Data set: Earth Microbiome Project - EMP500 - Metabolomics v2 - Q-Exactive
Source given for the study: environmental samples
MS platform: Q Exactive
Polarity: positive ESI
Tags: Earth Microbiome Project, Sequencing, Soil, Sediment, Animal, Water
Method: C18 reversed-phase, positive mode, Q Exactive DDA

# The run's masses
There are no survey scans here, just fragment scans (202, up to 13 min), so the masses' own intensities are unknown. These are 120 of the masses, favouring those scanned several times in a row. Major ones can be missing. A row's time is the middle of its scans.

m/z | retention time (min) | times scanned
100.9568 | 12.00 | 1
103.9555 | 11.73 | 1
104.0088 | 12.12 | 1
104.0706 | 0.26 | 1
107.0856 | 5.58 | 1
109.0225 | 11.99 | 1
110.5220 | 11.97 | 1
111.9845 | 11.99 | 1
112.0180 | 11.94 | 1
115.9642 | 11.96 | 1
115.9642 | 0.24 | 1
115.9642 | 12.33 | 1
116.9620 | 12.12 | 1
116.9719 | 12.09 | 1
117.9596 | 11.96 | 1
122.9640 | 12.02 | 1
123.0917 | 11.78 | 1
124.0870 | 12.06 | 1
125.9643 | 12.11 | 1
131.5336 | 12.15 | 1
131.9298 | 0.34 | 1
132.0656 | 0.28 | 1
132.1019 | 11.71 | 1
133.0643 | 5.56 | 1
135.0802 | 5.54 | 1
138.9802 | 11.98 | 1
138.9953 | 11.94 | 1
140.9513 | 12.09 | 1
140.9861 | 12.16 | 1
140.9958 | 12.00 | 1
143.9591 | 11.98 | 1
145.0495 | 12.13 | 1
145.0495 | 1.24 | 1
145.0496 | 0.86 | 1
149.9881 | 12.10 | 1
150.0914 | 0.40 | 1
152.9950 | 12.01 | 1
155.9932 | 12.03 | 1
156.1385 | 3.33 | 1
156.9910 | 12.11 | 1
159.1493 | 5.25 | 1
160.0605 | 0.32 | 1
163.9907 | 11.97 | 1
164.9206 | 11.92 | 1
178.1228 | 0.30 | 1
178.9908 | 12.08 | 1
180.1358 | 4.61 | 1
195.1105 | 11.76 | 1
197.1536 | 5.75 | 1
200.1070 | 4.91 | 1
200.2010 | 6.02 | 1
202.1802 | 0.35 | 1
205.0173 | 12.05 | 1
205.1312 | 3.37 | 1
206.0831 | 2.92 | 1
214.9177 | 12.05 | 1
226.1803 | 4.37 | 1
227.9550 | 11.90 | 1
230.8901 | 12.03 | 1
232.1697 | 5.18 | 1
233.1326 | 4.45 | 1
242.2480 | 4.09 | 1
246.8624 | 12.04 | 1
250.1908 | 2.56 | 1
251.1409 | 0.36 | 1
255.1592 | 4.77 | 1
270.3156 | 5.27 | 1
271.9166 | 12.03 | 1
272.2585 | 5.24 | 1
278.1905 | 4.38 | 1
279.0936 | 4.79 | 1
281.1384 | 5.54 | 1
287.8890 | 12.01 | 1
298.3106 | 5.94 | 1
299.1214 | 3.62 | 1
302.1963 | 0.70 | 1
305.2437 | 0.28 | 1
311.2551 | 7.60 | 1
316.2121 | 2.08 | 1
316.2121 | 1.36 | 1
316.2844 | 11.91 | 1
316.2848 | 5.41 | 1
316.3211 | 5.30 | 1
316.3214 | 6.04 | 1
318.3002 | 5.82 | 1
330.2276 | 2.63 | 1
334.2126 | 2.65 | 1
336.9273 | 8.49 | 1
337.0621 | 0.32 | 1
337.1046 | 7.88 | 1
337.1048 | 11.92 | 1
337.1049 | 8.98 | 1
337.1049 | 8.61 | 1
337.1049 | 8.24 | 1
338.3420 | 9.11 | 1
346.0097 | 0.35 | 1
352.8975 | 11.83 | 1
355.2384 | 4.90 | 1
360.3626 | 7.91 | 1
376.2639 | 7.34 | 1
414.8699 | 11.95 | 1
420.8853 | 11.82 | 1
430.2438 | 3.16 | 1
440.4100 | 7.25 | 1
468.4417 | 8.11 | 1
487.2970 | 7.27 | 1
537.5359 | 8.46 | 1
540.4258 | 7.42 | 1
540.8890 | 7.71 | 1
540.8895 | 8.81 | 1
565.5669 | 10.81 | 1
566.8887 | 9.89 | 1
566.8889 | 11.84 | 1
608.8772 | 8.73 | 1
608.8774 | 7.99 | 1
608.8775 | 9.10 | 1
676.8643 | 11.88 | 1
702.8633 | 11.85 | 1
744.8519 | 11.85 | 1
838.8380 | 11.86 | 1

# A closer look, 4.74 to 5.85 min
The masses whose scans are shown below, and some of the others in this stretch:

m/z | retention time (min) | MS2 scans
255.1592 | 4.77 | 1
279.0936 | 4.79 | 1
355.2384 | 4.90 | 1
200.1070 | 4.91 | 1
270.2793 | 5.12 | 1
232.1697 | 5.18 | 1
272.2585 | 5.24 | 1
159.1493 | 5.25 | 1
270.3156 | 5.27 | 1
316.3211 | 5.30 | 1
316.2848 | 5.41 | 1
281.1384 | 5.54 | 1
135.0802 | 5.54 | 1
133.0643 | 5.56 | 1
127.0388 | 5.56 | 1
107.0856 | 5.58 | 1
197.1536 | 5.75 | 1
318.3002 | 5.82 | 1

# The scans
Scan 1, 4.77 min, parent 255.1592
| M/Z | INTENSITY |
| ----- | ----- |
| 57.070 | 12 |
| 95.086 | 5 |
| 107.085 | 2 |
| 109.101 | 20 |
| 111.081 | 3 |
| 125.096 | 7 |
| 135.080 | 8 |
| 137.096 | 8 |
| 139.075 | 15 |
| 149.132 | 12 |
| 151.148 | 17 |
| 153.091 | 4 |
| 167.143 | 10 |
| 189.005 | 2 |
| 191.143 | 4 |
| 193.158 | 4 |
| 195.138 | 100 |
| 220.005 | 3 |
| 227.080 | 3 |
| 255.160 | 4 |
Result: C14H23O4+; most likely C14H22O4 as [M+H]+. No structure assigned. Estimated probability 0.91.
Peak formulas, by exact mass: 255.160 precursor; 195.138 C12H19O2+ (C2H4O2 lost); 167.143 C11H19O+ (C3H4O3 lost); 153.091 C9H13O2+; 151.148 C11H19+; 149.132 C11H17+; 139.075 C8H11O2+; 137.096 C9H13O+; 135.080 C9H11O+; 125.096 C8H13O+; 109.101 C8H13+; 95.086 C7H11+; 57.070 C4H9+

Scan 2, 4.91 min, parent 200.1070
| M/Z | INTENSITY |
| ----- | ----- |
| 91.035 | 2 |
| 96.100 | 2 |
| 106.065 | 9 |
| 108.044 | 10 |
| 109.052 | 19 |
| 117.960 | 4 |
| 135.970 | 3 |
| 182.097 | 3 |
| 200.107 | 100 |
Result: C13H14NO+; most likely C13H13NO as [M+H]+. No structure assigned. Estimated probability 0.82.
Peak formulas, by exact mass: 200.107 precursor; 182.097 C13H12N+ (H2O lost); 109.052 C6H7NO+•; 108.044 C6H6NO+ (C7H8 lost); 106.065 C7H8N+ (C6H6O lost)

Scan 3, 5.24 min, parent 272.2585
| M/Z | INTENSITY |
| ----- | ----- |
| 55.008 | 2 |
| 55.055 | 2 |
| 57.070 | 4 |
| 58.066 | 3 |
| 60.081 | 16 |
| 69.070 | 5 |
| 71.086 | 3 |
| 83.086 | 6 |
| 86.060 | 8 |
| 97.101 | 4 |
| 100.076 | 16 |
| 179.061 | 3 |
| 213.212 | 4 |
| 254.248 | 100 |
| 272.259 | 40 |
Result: Level 3: related to the [M+H]+ ion of 3-hydroxytridecanoyl amylamine, CCCCCCCCCCC(O)CC(=O)NCCCCC, with -C2H4 (-28.0313 Da). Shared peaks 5, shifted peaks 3. That gives C16H33NO2 ([M+H]+). Reads as C2H4 fewer (chain two carbons shorter). Treat the relationship as a lead only.
Peak formulas, by exact mass: 272.259 precursor; 254.248 C16H32NO+ (H2O lost); 97.101 C7H13+; 86.060 C4H8NO+; 83.086 C6H11+; 71.086 C5H11+; 69.070 C5H9+; 60.081 C3H10N+; 57.070 C4H9+; 55.055 C4H7+

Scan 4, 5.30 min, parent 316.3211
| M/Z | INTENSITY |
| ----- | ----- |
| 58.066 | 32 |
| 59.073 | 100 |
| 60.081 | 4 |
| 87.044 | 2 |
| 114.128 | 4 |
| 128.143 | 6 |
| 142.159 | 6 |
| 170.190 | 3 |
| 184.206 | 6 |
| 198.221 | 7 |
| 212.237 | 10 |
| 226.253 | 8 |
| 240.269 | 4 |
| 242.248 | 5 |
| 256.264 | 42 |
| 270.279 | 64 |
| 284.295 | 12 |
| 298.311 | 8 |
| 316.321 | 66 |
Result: Ion formula C19H42NO2+; adduct and structure open. Estimated probability 0.99.
Peak formulas, by exact mass: 316.321 precursor; 298.311 C19H40NO+ (H2O lost); 284.295 C18H38NO+ (CH4O lost); 270.279 C17H36NO+ (C2H6O lost); 256.264 C16H34NO+ (C3H8O lost); 242.248 C15H32NO+ (C4H10O lost); 226.253 C15H32N+ (C4H10O2 lost); 212.237 C14H30N+; 198.221 C13H28N+; 184.206 C12H26N+; 142.159 C9H20N+; 128.143 C8H18N+; 114.128 C7H16N+; 58.066 C3H8N+

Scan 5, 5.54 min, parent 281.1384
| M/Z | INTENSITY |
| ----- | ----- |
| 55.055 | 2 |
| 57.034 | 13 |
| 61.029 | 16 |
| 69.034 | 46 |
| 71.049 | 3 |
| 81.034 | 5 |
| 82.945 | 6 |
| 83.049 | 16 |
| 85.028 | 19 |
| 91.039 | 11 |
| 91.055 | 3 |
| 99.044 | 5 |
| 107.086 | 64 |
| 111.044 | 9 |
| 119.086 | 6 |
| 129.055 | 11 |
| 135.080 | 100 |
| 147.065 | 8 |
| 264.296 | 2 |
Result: Ion formula C15H21O5+; adduct and structure open. Estimated probability 1.00.
Peak formulas, by exact mass: 147.065 C6H11O4+; 135.080 C9H11O+; 129.055 C6H9O3+; 119.086 C9H11+; 111.044 C6H7O2+; 107.086 C8H11+; 99.044 C5H7O2+; 91.039 C3H7O3+; 85.028 C4H5O2+; 83.049 C5H7O+; 81.034 C5H5O+; 69.034 C4H5O+; 61.029 C2H5O2+; 57.034 C3H5O+
Candidates for C15H22O6 [M+H-H2O]+, with the chance of each: Cc1ccc(C2OC(CO)C(O)C(C(O)CO)O2)cc1C 0.27; Cc1ccc(C2OCC(O)C(C(O)C(O)CO)O2)cc1C 0.09; Cc1ccc(C2OCC(O)C(C(O)C(O)CO)O2)c(C)c1 0.07; none of these 0.57

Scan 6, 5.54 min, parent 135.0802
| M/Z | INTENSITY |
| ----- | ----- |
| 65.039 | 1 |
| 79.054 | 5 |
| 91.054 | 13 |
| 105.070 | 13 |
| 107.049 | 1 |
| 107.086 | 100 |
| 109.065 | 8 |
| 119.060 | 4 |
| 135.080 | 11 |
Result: Ion formula C9H11O+; adduct and structure open. Estimated probability 1.00. Class: Benzene and substituted derivatives.
Peak formulas, by exact mass: 135.080 precursor; 109.065 C7H9O+ (C2H2 lost); 107.086 C8H11+ (CO lost); 105.070 C8H9+ (CH2O lost); 91.054 C7H7+ (C2H4O lost); 79.054 C6H7+ (C3H4O lost)

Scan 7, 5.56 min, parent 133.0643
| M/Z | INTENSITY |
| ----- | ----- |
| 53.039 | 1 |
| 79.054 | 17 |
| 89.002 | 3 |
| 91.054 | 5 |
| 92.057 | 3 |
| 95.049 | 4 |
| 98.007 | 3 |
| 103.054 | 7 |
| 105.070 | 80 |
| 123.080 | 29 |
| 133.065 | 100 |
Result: Ion formula C9H9O+; adduct and structure open. Estimated probability 1.00. Class: Benzene and substituted derivatives.
Peak formulas, by exact mass: 133.065 precursor; 105.070 C8H9+ (CO lost); 103.054 C8H7+ (CH2O lost); 95.049 C6H7O+ (C3H2 lost); 91.054 C7H7+ (C2H2O lost); 79.054 C6H7+ (C3H2O lost)

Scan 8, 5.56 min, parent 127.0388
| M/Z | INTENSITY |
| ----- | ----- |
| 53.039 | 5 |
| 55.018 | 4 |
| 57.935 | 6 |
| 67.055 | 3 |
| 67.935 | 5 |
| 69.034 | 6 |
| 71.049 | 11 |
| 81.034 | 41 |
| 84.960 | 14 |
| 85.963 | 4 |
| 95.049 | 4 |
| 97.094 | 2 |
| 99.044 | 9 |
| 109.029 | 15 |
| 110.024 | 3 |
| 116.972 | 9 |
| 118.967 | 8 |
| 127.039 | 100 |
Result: Ion formula C6H7O3+; adduct and structure open. Estimated probability 1.00.
Peak formulas, by exact mass: 127.039 precursor; 109.029 C6H5O2+ (H2O lost); 99.044 C5H7O2+ (CO lost); 81.034 C5H5O+ (CH2O2 lost); 71.049 C4H7O+ (C2O2 lost); 69.034 C4H5O+ (C2H2O2 lost); 55.018 C3H3O+ (C3H4O2 lost); 53.039 C4H5+ (C2H2O3 lost)

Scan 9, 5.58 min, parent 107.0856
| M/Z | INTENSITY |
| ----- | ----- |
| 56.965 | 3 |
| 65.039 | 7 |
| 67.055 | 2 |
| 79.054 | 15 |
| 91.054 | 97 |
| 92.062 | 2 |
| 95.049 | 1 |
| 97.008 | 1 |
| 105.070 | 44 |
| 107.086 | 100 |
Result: Ion formula C8H11+; adduct and structure open. Estimated probability 1.00.
Peak formulas, by exact mass: 107.086 precursor; 91.054 C7H7+ (CH4 lost); 79.054 C6H7+ (C2H4 lost); 65.039 C5H5+ (C3H6 lost)

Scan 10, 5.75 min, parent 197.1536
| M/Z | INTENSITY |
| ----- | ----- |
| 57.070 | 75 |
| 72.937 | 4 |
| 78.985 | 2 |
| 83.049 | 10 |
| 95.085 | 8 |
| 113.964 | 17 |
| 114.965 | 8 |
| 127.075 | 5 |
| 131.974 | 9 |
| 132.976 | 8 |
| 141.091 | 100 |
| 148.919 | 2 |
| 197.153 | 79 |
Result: C12H21O2+; most likely C12H20O2 as [M+H]+. No structure assigned. Estimated probability 0.96.
Peak formulas, by exact mass: 197.153 precursor; 141.091 C8H13O2+ (C4H8 lost); 127.075 C7H11O2+ (C5H10 lost); 95.085 C7H11+; 83.049 C5H7O+; 57.070 C4H9+
Candidates for C12H20O2 [M+H]+, with the chance of each: 2-tert-butyl-5,5-dimethylcyclohexane-1,3-dione, CC1(C)CC(=O)C(C(C)(C)C)C(=O)C1 0.44; 5,5-dimethyl-3-(2-methylpropoxy)cyclohex-2-en-1-one, CC(C)COC1=CC(=O)CC(C)(C)C1 0.06; none of these 0.50

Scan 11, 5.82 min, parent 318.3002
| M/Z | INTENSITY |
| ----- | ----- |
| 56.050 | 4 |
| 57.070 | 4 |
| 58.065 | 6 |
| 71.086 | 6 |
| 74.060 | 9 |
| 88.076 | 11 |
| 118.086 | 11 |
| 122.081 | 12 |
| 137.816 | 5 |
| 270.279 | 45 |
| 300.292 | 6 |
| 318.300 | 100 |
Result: Ion formula C18H40NO3+; adduct and structure open. Estimated probability 0.99.
Peak formulas, by exact mass: 318.300 precursor; 270.279 C17H36NO+ (CH4O2 lost); 122.081 C4H12NO3+; 118.086 C5H12NO2+; 88.076 C4H10NO+; 74.060 C3H8NO+; 71.086 C5H11+; 58.065 C3H8N+; 57.070 C4H9+; 56.050 C3H6N+
Candidates for C18H39NO3 [M+H]+, with the chance of each: N,N-bis(2-hydroxyethyl)tetradecan-1-amine oxide, CCCCCCCCCCCCCC[N+]([O-])(CCO)CCO 0.27; none of these 0.73

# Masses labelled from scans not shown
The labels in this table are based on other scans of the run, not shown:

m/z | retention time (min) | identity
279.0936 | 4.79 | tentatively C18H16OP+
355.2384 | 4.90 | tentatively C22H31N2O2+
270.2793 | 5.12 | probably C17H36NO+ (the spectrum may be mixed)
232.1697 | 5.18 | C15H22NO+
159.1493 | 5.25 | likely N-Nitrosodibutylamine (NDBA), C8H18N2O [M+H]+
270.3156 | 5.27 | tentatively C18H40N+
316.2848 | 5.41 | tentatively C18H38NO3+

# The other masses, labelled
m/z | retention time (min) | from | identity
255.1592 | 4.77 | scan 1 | probably C14H22O4 [M+H]+
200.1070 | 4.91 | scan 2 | probably C13H13NO [M+H]+
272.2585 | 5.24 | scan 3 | probably C16H33NO2 [M+H]+
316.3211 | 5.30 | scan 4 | C19H42NO2+
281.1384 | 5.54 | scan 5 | C15H21O5+
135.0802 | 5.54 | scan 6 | C9H11O+
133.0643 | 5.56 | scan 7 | C9H9O+
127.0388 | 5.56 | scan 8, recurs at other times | C6H7O3+ (perhaps background, or a peak's tail)
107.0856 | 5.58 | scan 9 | C8H11+
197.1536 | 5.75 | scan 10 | probably C12H20O2 [M+H]+
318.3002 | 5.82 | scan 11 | C18H40NO3+